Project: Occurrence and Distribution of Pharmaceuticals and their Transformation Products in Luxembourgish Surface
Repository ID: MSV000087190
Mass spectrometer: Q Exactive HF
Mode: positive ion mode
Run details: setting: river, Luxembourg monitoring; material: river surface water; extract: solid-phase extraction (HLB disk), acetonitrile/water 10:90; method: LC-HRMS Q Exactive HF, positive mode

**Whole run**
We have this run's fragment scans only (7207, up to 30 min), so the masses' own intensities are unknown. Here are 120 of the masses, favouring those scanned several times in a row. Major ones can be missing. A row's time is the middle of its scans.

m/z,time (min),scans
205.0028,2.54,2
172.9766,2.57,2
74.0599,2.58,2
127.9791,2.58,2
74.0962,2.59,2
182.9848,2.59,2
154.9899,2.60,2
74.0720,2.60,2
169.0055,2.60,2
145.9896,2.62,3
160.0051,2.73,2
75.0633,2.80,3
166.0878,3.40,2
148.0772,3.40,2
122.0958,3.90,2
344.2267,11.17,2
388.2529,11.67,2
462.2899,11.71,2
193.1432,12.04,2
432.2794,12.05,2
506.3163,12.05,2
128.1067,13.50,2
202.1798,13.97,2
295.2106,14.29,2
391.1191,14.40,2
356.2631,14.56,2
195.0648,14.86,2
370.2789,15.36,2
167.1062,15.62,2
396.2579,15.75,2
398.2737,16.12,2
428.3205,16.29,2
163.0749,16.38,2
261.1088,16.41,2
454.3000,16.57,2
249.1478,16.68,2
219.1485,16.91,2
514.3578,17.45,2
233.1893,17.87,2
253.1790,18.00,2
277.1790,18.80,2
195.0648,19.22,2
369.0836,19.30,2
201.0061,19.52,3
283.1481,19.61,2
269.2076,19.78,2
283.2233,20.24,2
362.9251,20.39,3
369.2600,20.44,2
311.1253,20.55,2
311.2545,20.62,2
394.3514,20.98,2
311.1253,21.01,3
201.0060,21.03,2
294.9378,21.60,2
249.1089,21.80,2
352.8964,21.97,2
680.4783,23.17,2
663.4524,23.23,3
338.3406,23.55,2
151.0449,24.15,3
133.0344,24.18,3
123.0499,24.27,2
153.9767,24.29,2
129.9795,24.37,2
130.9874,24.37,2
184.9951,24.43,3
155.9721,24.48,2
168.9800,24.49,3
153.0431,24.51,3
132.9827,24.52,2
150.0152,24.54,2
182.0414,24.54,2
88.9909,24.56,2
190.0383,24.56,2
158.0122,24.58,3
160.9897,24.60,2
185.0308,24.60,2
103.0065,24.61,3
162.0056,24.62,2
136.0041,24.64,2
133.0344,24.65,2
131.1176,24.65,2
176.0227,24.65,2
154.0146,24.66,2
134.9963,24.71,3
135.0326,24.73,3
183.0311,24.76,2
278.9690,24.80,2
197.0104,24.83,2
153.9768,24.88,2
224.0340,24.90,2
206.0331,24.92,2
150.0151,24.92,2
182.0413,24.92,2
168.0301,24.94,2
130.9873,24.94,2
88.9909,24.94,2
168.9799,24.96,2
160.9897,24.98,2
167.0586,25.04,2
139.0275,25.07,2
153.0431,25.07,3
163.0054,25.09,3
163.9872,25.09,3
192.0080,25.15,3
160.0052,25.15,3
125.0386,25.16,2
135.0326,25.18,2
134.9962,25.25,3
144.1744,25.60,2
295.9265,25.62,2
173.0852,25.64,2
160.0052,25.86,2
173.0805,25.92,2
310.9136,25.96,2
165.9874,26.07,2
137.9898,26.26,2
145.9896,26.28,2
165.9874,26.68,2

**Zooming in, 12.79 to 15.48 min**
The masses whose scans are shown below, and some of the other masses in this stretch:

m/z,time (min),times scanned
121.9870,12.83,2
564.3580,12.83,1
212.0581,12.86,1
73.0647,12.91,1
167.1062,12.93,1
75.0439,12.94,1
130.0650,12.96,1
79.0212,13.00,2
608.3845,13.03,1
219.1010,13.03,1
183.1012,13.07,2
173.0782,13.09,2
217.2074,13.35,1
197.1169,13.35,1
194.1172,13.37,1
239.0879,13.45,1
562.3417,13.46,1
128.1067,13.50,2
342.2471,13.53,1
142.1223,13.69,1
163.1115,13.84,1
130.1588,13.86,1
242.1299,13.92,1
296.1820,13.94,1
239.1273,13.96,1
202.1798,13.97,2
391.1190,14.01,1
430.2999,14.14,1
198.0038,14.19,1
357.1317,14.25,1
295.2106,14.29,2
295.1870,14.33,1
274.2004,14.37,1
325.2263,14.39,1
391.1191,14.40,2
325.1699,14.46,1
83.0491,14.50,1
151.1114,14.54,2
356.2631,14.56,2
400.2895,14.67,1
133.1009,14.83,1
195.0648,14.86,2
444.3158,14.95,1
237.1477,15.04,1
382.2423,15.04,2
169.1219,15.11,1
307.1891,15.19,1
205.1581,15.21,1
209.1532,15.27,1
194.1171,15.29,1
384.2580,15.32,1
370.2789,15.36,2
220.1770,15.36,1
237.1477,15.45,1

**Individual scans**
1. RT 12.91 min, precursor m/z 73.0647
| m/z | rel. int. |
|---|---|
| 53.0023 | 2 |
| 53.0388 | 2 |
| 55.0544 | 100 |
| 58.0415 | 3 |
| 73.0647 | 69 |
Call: C4H9O+; most likely C4H8O as [M+H]+. No structure assigned. (p = 0.95). Class: Organooxygen compounds.
Peak assignments:
  73.0647: C4H9O+ (precursor)
  55.0544: C4H7+ (loss of H2O)
Possible structures for C4H8O [M+H]+ (probability):
  Butanone, CCC(C)=O: 47%
  2-methylpropanal, CC(C)C=O: 11%
  something else: 42%

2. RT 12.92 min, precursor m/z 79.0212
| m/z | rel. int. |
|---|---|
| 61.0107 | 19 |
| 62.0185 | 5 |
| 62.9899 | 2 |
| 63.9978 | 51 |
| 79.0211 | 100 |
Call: Dimethyl sulfoxide, C[S+](C)[O-]; C2H6OS, [M+H]+. No standard was run. (p = 0.90).
Peak assignments:
  79.0211: C2H7OS+ (precursor)
  61.0107: C2H5S+ (loss of H2O)
Possible structures for C2H6OS [M+H]+ (probability):
  Dimethyl sulfoxide, C[S+](C)[O-]: 90%
  something else: 10%

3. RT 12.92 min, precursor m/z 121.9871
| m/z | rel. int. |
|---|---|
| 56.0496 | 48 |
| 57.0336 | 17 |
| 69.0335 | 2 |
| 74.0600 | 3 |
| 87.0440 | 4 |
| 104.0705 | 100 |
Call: Formula: undetermined. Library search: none.

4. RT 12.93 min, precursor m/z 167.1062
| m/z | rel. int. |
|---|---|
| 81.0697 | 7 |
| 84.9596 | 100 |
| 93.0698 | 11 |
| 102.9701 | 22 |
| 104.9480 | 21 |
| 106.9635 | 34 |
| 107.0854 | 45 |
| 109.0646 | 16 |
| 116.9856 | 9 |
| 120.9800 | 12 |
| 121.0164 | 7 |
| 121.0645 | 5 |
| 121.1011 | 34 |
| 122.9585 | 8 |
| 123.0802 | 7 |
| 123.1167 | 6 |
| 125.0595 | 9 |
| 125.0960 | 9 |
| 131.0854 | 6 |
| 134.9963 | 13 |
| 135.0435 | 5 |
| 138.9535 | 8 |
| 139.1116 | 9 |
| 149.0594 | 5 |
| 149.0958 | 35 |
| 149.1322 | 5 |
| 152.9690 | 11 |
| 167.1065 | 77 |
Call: The ion is C10H15O2+. This scan alone may not settle the call.

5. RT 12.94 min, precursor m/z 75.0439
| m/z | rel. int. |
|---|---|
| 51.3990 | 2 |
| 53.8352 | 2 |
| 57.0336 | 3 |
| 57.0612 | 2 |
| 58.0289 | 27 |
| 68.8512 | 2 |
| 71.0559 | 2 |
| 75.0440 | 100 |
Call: C3H7O2+; most likely C3H6O2 as [M+H]+. No structure assigned.

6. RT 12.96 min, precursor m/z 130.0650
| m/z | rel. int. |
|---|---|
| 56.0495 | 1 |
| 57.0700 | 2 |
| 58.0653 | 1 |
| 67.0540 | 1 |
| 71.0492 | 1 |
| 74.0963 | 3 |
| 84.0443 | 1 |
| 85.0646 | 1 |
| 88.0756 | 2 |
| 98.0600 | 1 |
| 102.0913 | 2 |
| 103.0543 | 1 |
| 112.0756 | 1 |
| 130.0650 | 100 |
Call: Tentative composition C9H8N+. The call may need more than this one scan.

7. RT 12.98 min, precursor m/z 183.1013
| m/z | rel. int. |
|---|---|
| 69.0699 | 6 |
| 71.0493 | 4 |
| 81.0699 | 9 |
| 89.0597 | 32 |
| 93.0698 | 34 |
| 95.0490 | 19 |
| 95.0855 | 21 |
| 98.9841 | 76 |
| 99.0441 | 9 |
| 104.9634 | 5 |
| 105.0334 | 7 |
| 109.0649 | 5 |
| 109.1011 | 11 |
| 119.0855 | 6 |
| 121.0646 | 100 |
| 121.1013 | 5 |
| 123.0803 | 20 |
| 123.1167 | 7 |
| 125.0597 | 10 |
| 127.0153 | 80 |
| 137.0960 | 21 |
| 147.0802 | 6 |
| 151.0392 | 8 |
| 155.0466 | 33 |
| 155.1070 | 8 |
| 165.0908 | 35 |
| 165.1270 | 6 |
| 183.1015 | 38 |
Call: C10H15O3+; most likely C10H14O3 as [M+H]+. No structure assigned. (p = 0.81).
Peak assignments:
  183.1015: C10H15O3+ (precursor)
  165.0908: C10H13O2+ (loss of H2O)
  155.1070: C9H15O2+ (loss of CO)
  147.0802: C10H11O+ (loss of 2 H2O)
  137.0960: C9H13O+ (loss of CH2O2)
  125.0597: C7H9O2+ (loss of C3H6O)
  123.0803: C8H11O+ (loss of C2H4O2)
  121.1013: C9H13+ (loss of CH2O3)
  121.0646: C8H9O+ (loss of C2H6O2)
  119.0855: C9H11+ (loss of CH2O2 + H2O)
  109.1011: C8H13+ (loss of C2H2O3)
  109.0649: C7H9O+ (loss of C3H6O2)
  105.0334: C7H5O+
  99.0441: C5H7O2+ (loss of C5H8O)
  95.0855: C7H11+ (loss of C3H4O3)
  95.0490: C6H7O+ (loss of C4H8O2)
  93.0698: C7H9+ (loss of C3H6O3)
  89.0597: C4H9O2+ (loss of C6H6O)
  81.0699: C6H9+
  71.0493: C4H7O+
  69.0699: C5H9+

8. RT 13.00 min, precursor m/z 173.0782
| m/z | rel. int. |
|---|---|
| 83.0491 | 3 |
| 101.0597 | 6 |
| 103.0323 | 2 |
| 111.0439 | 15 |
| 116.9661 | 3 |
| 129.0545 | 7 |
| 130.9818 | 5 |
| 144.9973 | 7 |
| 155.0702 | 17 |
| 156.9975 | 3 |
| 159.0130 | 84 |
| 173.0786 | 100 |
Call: Tentative composition C6H14NaO4+. The call may need more than this one scan.

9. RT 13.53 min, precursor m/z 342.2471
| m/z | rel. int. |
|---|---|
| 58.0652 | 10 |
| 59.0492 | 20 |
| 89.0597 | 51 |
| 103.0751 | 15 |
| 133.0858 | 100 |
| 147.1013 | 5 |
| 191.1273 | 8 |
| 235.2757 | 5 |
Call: C15H36NO7+; most likely C15H32O7 as [M+NH4]+. No structure assigned. (p = 0.91).
Peak assignments:
  147.1013: C7H15O3+
  133.0858: C6H13O3+
  103.0751: C5H11O2+
  89.0597: C4H9O2+
  59.0492: C3H7O+
Possible structures for C15H32O7 [M+NH4]+ (probability):
  CC(CO)OCC(C)OCC(C)OCCOCCOCCO (in silico): 6%
  CC(O)COC(C)COC(C)COCCOCCOCCO (in silico): 6%
  CCOCCOCCOCCOCCOCCOCCOC: 6%
  something else: 82%

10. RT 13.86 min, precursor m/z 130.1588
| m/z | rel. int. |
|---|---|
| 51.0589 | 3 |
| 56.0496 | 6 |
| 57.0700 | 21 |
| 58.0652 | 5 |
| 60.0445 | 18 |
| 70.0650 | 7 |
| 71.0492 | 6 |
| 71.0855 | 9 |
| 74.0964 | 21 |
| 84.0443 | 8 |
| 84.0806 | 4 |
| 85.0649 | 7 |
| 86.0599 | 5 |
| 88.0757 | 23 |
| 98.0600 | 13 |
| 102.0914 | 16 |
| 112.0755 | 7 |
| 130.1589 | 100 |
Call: The ion is C8H20N+.

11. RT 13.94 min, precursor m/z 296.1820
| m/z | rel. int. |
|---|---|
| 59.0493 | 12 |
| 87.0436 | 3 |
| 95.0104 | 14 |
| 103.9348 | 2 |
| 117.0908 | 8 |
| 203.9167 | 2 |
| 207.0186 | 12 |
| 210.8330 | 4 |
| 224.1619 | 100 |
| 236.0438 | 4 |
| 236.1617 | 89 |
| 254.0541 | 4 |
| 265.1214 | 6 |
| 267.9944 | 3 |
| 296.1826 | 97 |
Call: C14H27NNaO4+; most likely C14H27NO4 as [M+Na]+. No structure assigned. (p = 0.91). Class: Carboxylic acids and derivatives. This ion alone may not settle the call.
Peak assignments:
  296.1826: C14H27NNaO4+ (precursor)
  236.1617: C12H23NNaO2+ (loss of C2H4O2)
  224.1619: C11H23NNaO2+ (loss of C3H4O2)
  117.0908: C6H13O2+
  95.0104: C3H4NaO2+
  59.0493: C3H7O+

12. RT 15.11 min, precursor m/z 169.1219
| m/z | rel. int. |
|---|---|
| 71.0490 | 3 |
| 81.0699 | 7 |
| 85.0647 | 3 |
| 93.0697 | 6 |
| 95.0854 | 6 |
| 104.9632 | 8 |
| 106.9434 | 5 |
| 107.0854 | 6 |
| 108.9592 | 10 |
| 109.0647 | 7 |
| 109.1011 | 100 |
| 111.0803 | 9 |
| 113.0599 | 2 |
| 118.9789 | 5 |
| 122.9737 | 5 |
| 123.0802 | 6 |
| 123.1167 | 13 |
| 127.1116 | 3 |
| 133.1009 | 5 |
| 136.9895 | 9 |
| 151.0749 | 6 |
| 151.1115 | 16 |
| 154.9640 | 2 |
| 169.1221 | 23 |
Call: C10H17O2+; most likely C10H16O2 as [M+H]+. No structure assigned. (p = 0.92).
Peak assignments:
  169.1221: C10H17O2+ (precursor)
  151.1115: C10H15O+ (loss of H2O)
  133.1009: C10H13+ (loss of 2 H2O)
  123.1167: C9H15+ (loss of CH2O2)
  123.0802: C8H11O+ (loss of C2H6O)
  111.0803: C7H11O+ (loss of C3H6O)
  109.1011: C8H13+ (loss of C2H4O2)
  109.0647: C7H9O+ (loss of C3H8O)
  107.0854: C8H11+ (loss of C2H6O2)
  95.0854: C7H11+ (loss of C3H6O2)
  93.0697: C7H9+ (loss of C3H8O2)
  81.0699: C6H9+ (loss of C4H8O2)
Possible structures for C10H16O2 [M+H]+ (probability):
  Geranic acid, CC(C)=CCCC(C)=CC(=O)O: 8%
  jasmolactone, CC=CCCC1CCCC(=O)O1: 8%
  UNII-X12NB2ST6R, CCC=CCCC1CCC(=O)O1: 5%
  1,2-campholide, CC12CCC(CC(=O)O1)C2(C)C: 5%
  something else: 74%

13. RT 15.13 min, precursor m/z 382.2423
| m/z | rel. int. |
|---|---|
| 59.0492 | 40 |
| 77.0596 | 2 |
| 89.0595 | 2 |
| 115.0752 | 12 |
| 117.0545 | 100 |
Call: C17H36NO8+; most likely C17H32O8 as [M+NH4]+. No structure assigned. (p = 0.93).
Peak assignments:
  117.0545: C5H9O3+
  115.0752: C6H11O2+
  59.0492: C3H7O+

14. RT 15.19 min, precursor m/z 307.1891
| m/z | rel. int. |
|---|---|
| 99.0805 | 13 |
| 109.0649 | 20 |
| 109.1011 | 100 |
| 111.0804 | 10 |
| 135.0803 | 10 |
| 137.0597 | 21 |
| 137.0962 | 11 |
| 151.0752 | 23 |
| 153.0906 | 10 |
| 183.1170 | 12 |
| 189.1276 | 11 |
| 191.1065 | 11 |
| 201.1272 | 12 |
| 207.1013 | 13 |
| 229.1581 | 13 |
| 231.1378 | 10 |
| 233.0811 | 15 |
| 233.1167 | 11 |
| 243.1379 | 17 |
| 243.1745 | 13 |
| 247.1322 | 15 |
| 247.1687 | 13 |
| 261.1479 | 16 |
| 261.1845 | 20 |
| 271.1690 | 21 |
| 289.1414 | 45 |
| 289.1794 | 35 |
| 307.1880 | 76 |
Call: The ion is C18H27O4+. (p = 0.99).
Peak assignments:
  307.1880: C18H27O4+ (precursor)
  289.1794: C18H25O3+ (loss of H2O)
  271.1690: C18H23O2+ (loss of 2 H2O)
  261.1845: C17H25O2+ (loss of CH2O2)
  261.1479: C16H21O3+ (loss of C2H6O)
  247.1687: C16H23O2+ (loss of C2H4O2)
  247.1322: C15H19O3+ (loss of C3H8O)
  243.1745: C17H23O+ (loss of CH2O2 + H2O)
  243.1379: C16H19O2+
  233.1167: C14H17O3+ (loss of C4H10O)
  231.1378: C15H19O2+ (loss of C3H8O2)
  229.1581: C16H21O+ (loss of C2H6O3)
  207.1013: C12H15O3+
  201.1272: C14H17O+
  191.1065: C12H15O2+
  189.1276: C13H17O+
  153.0906: C9H13O2+
  151.0752: C9H11O2+
  137.0962: C9H13O+
  137.0597: C8H9O2+
  135.0803: C9H11O+
  111.0804: C7H11O+
  109.1011: C8H13+
  109.0649: C7H9O+
  99.0805: C6H11O+

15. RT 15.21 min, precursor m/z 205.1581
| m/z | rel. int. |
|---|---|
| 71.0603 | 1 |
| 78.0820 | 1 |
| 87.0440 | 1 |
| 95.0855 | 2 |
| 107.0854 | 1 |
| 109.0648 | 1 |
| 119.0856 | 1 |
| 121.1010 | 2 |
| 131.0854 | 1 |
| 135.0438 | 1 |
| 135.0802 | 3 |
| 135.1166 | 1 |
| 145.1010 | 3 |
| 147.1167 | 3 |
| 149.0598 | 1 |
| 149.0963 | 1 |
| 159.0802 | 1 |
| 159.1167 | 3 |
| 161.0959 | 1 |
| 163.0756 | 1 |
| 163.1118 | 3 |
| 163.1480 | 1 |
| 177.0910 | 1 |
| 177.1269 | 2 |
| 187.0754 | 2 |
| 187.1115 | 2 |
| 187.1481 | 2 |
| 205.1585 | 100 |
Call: The ion is C14H21O+. (p = 1.00).
Peak assignments:
  205.1585: C14H21O+ (precursor)
  187.1481: C14H19+ (loss of H2O)
  177.1269: C12H17O+ (loss of C2H4)
  163.1480: C12H19+ (loss of C2H2O)
  163.1118: C11H15O+ (loss of C3H6)
  161.0959: C11H13O+ (loss of C3H8)
  159.1167: C12H15+ (loss of C2H6O)
  149.0963: C10H13O+ (loss of C4H8)
  147.1167: C11H15+ (loss of C3H6O)
  145.1010: C11H13+ (loss of C3H8O)
  135.1166: C10H15+ (loss of C4H6O)
  135.0802: C9H11O+ (loss of C5H10)
  131.0854: C10H11+ (loss of C4H10O)
  121.1010: C9H13+ (loss of C5H8O)
  119.0856: C9H11+ (loss of C5H10O)
  109.0648: C7H9O+ (loss of C7H12)
  107.0854: C8H11+ (loss of C6H10O)
  95.0855: C7H11+

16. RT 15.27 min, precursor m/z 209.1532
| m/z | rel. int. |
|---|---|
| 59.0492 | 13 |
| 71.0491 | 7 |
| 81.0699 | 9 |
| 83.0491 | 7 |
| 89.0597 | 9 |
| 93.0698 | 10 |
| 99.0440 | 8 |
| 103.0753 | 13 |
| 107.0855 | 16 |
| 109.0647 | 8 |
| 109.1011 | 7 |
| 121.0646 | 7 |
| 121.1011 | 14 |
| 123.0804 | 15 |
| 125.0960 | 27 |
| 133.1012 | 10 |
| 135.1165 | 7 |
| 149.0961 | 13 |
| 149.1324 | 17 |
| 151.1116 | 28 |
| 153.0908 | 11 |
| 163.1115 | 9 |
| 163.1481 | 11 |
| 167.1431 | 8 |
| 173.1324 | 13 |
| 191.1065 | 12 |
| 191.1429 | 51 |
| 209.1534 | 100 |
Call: C13H21O2+; most likely C13H20O2 as [M+H]+. No structure assigned. (p = 0.72).
Peak assignments:
  209.1534: C13H21O2+ (precursor)
  191.1429: C13H19O+ (loss of H2O)
  173.1324: C13H17+ (loss of 2 H2O)
  167.1431: C11H19O+ (loss of C2H2O)
  163.1481: C12H19+ (loss of CH2O2)
  163.1115: C11H15O+ (loss of C2H6O)
  153.0908: C9H13O2+ (loss of C4H8)
  151.1116: C10H15O+ (loss of C3H6O)
  149.1324: C11H17+ (loss of C2H4O2)
  149.0961: C10H13O+ (loss of C3H8O)
  135.1165: C10H15+ (loss of C3H6O2)
  133.1012: C10H13+ (loss of C3H8O2)
  125.0960: C8H13O+ (loss of C5H8O)
  123.0804: C8H11O+ (loss of C5H10O)
  121.1011: C9H13+ (loss of C4H8O2)
  121.0646: C8H9O+ (loss of C5H12O)
  109.1011: C8H13+
  109.0647: C7H9O+
  107.0855: C8H11+
  103.0753: C5H11O2+
  99.0440: C5H7O2+
  93.0698: C7H9+
  83.0491: C5H7O+
  81.0699: C6H9+
  71.0491: C4H7O+
  59.0492: C3H7O+
Possible structures for C13H20O2 [M+H]+ (probability):
  CC(=O)C=CC12OC1(C)CCCC2(C)C: 8%
  CC1=CC(=O)CC(C)(C)C1=CCC(C)O: 4%
  something else: 88%

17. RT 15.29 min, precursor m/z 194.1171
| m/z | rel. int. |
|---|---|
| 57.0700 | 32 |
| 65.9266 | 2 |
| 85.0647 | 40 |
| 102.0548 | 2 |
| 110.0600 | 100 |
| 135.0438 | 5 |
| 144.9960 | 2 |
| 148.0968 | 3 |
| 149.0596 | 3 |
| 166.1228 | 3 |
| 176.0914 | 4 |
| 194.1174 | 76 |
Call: C11H16NO2+; most likely C11H15NO2 as [M+H]+. No structure assigned. (p = 0.99).
Peak assignments:
  194.1174: C11H16NO2+ (precursor)
  135.0438: C8H7O2+ (loss of C3H9N)
  110.0600: C6H8NO+ (loss of C5H8O)
  85.0647: C5H9O+
  57.0700: C4H9+
Possible structures for C11H15NO2 [M+H]+ (probability):
  N-(2-hydroxyphenyl)-3-methylbutanamide, CC(C)CC(=O)Nc1ccccc1O: 10%
  something else: 90%

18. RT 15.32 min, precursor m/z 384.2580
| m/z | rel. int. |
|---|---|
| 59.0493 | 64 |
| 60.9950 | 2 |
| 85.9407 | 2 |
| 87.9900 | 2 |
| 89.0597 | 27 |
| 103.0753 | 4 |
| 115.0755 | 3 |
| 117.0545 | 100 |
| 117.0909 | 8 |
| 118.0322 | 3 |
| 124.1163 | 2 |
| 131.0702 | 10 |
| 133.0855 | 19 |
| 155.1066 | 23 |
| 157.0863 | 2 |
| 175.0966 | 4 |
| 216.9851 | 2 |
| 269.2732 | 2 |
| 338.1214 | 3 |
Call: C17H38NO8+; most likely C17H34O8 as [M+NH4]+. No structure assigned. (p = 0.97). Class: Carboxylic acids and derivatives.
Peak assignments:
  175.0966: C8H15O4+
  155.1066: C9H15O2+
  133.0855: C6H13O3+
  131.0702: C6H11O3+
  117.0909: C6H13O2+
  117.0545: C5H9O3+
  103.0753: C5H11O2+
  89.0597: C4H9O2+
  59.0493: C3H7O+

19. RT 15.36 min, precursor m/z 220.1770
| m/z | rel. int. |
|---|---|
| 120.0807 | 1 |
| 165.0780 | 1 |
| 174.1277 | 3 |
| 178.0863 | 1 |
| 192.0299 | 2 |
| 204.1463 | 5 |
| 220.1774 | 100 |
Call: Formula: undetermined. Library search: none.

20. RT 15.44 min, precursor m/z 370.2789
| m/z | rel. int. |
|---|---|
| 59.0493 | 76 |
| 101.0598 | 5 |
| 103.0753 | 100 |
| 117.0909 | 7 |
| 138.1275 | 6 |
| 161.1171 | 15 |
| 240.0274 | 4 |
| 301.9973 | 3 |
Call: C17H40NO7+; most likely C17H36O7 as [M+NH4]+. No structure assigned. (p = 0.98). Class: Organooxygen compounds.
Peak assignments:
  161.1171: C8H17O3+
  117.0909: C6H13O2+
  103.0753: C5H11O2+
  101.0598: C5H9O2+
  59.0493: C3H7O+
Possible structures for C17H36O7 [M+NH4]+ (probability):
  CC(O)COC(C)COC(C)COC(C)COC(C)COCCO (in silico): 10%
  CC(CO)OCC(C)OCC(C)OCC(C)OCC(C)OCCO (in silico): 3%
  something else: 87%

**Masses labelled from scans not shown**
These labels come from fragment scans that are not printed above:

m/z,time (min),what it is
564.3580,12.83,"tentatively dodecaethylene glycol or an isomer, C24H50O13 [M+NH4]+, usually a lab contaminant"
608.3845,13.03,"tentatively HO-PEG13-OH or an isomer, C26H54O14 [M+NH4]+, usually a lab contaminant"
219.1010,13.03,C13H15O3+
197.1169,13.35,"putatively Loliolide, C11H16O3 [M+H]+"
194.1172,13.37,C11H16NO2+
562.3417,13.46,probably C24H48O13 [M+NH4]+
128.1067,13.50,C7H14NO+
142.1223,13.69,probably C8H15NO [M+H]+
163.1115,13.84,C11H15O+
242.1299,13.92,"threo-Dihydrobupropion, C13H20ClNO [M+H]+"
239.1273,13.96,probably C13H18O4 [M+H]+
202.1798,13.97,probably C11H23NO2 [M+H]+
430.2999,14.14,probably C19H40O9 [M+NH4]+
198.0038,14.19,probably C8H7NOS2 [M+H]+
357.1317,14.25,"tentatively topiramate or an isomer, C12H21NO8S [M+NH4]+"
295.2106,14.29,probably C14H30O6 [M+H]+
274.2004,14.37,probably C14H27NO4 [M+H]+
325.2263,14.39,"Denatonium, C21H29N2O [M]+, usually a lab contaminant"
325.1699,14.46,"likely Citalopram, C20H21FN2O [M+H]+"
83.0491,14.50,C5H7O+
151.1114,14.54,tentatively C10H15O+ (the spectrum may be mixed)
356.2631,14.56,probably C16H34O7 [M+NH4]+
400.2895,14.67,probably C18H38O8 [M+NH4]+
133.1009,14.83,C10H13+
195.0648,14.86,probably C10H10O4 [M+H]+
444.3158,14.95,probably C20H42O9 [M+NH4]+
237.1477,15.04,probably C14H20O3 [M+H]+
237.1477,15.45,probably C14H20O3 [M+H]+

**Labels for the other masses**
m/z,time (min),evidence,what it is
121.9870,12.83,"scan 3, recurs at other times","unknown (perhaps background, or a peak's tail)"
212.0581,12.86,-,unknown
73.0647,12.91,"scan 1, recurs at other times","probably C4H8O [M+H]+ (perhaps background, or a peak's tail)"
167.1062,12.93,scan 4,probably C10H15O2+
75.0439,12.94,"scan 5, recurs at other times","probably C3H6O2 [M+H]+ (perhaps background, or a peak's tail)"
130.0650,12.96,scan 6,tentatively C9H8N+
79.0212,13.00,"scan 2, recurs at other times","Dimethyl sulfoxide, C2H6OS [M+H]+, usually a lab contaminant (perhaps background, or a peak's tail)"
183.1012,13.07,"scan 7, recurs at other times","probably C10H14O3 [M+H]+ (perhaps background, or a peak's tail)"
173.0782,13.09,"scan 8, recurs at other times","tentatively C6H14NaO4+ (perhaps background, or a peak's tail)"
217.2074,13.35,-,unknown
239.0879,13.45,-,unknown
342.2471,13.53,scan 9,probably C15H32O7 [M+NH4]+
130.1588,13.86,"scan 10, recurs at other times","probably C8H20N+ (perhaps background, or a peak's tail)"
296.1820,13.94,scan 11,probably C14H27NO4 [M+Na]+
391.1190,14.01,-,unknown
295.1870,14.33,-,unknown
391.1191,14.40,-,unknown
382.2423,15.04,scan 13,probably C17H32O8 [M+NH4]+
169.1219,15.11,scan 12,probably C10H16O2 [M+H]+
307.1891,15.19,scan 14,C18H27O4+
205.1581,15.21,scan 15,C14H21O+
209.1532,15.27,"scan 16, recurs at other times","probably C13H20O2 [M+H]+ (perhaps background, or a peak's tail)"
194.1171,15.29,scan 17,probably C11H15NO2 [M+H]+
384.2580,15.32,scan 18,probably C17H34O8 [M+NH4]+
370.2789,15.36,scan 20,probably C17H36O7 [M+NH4]+
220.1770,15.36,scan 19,unknown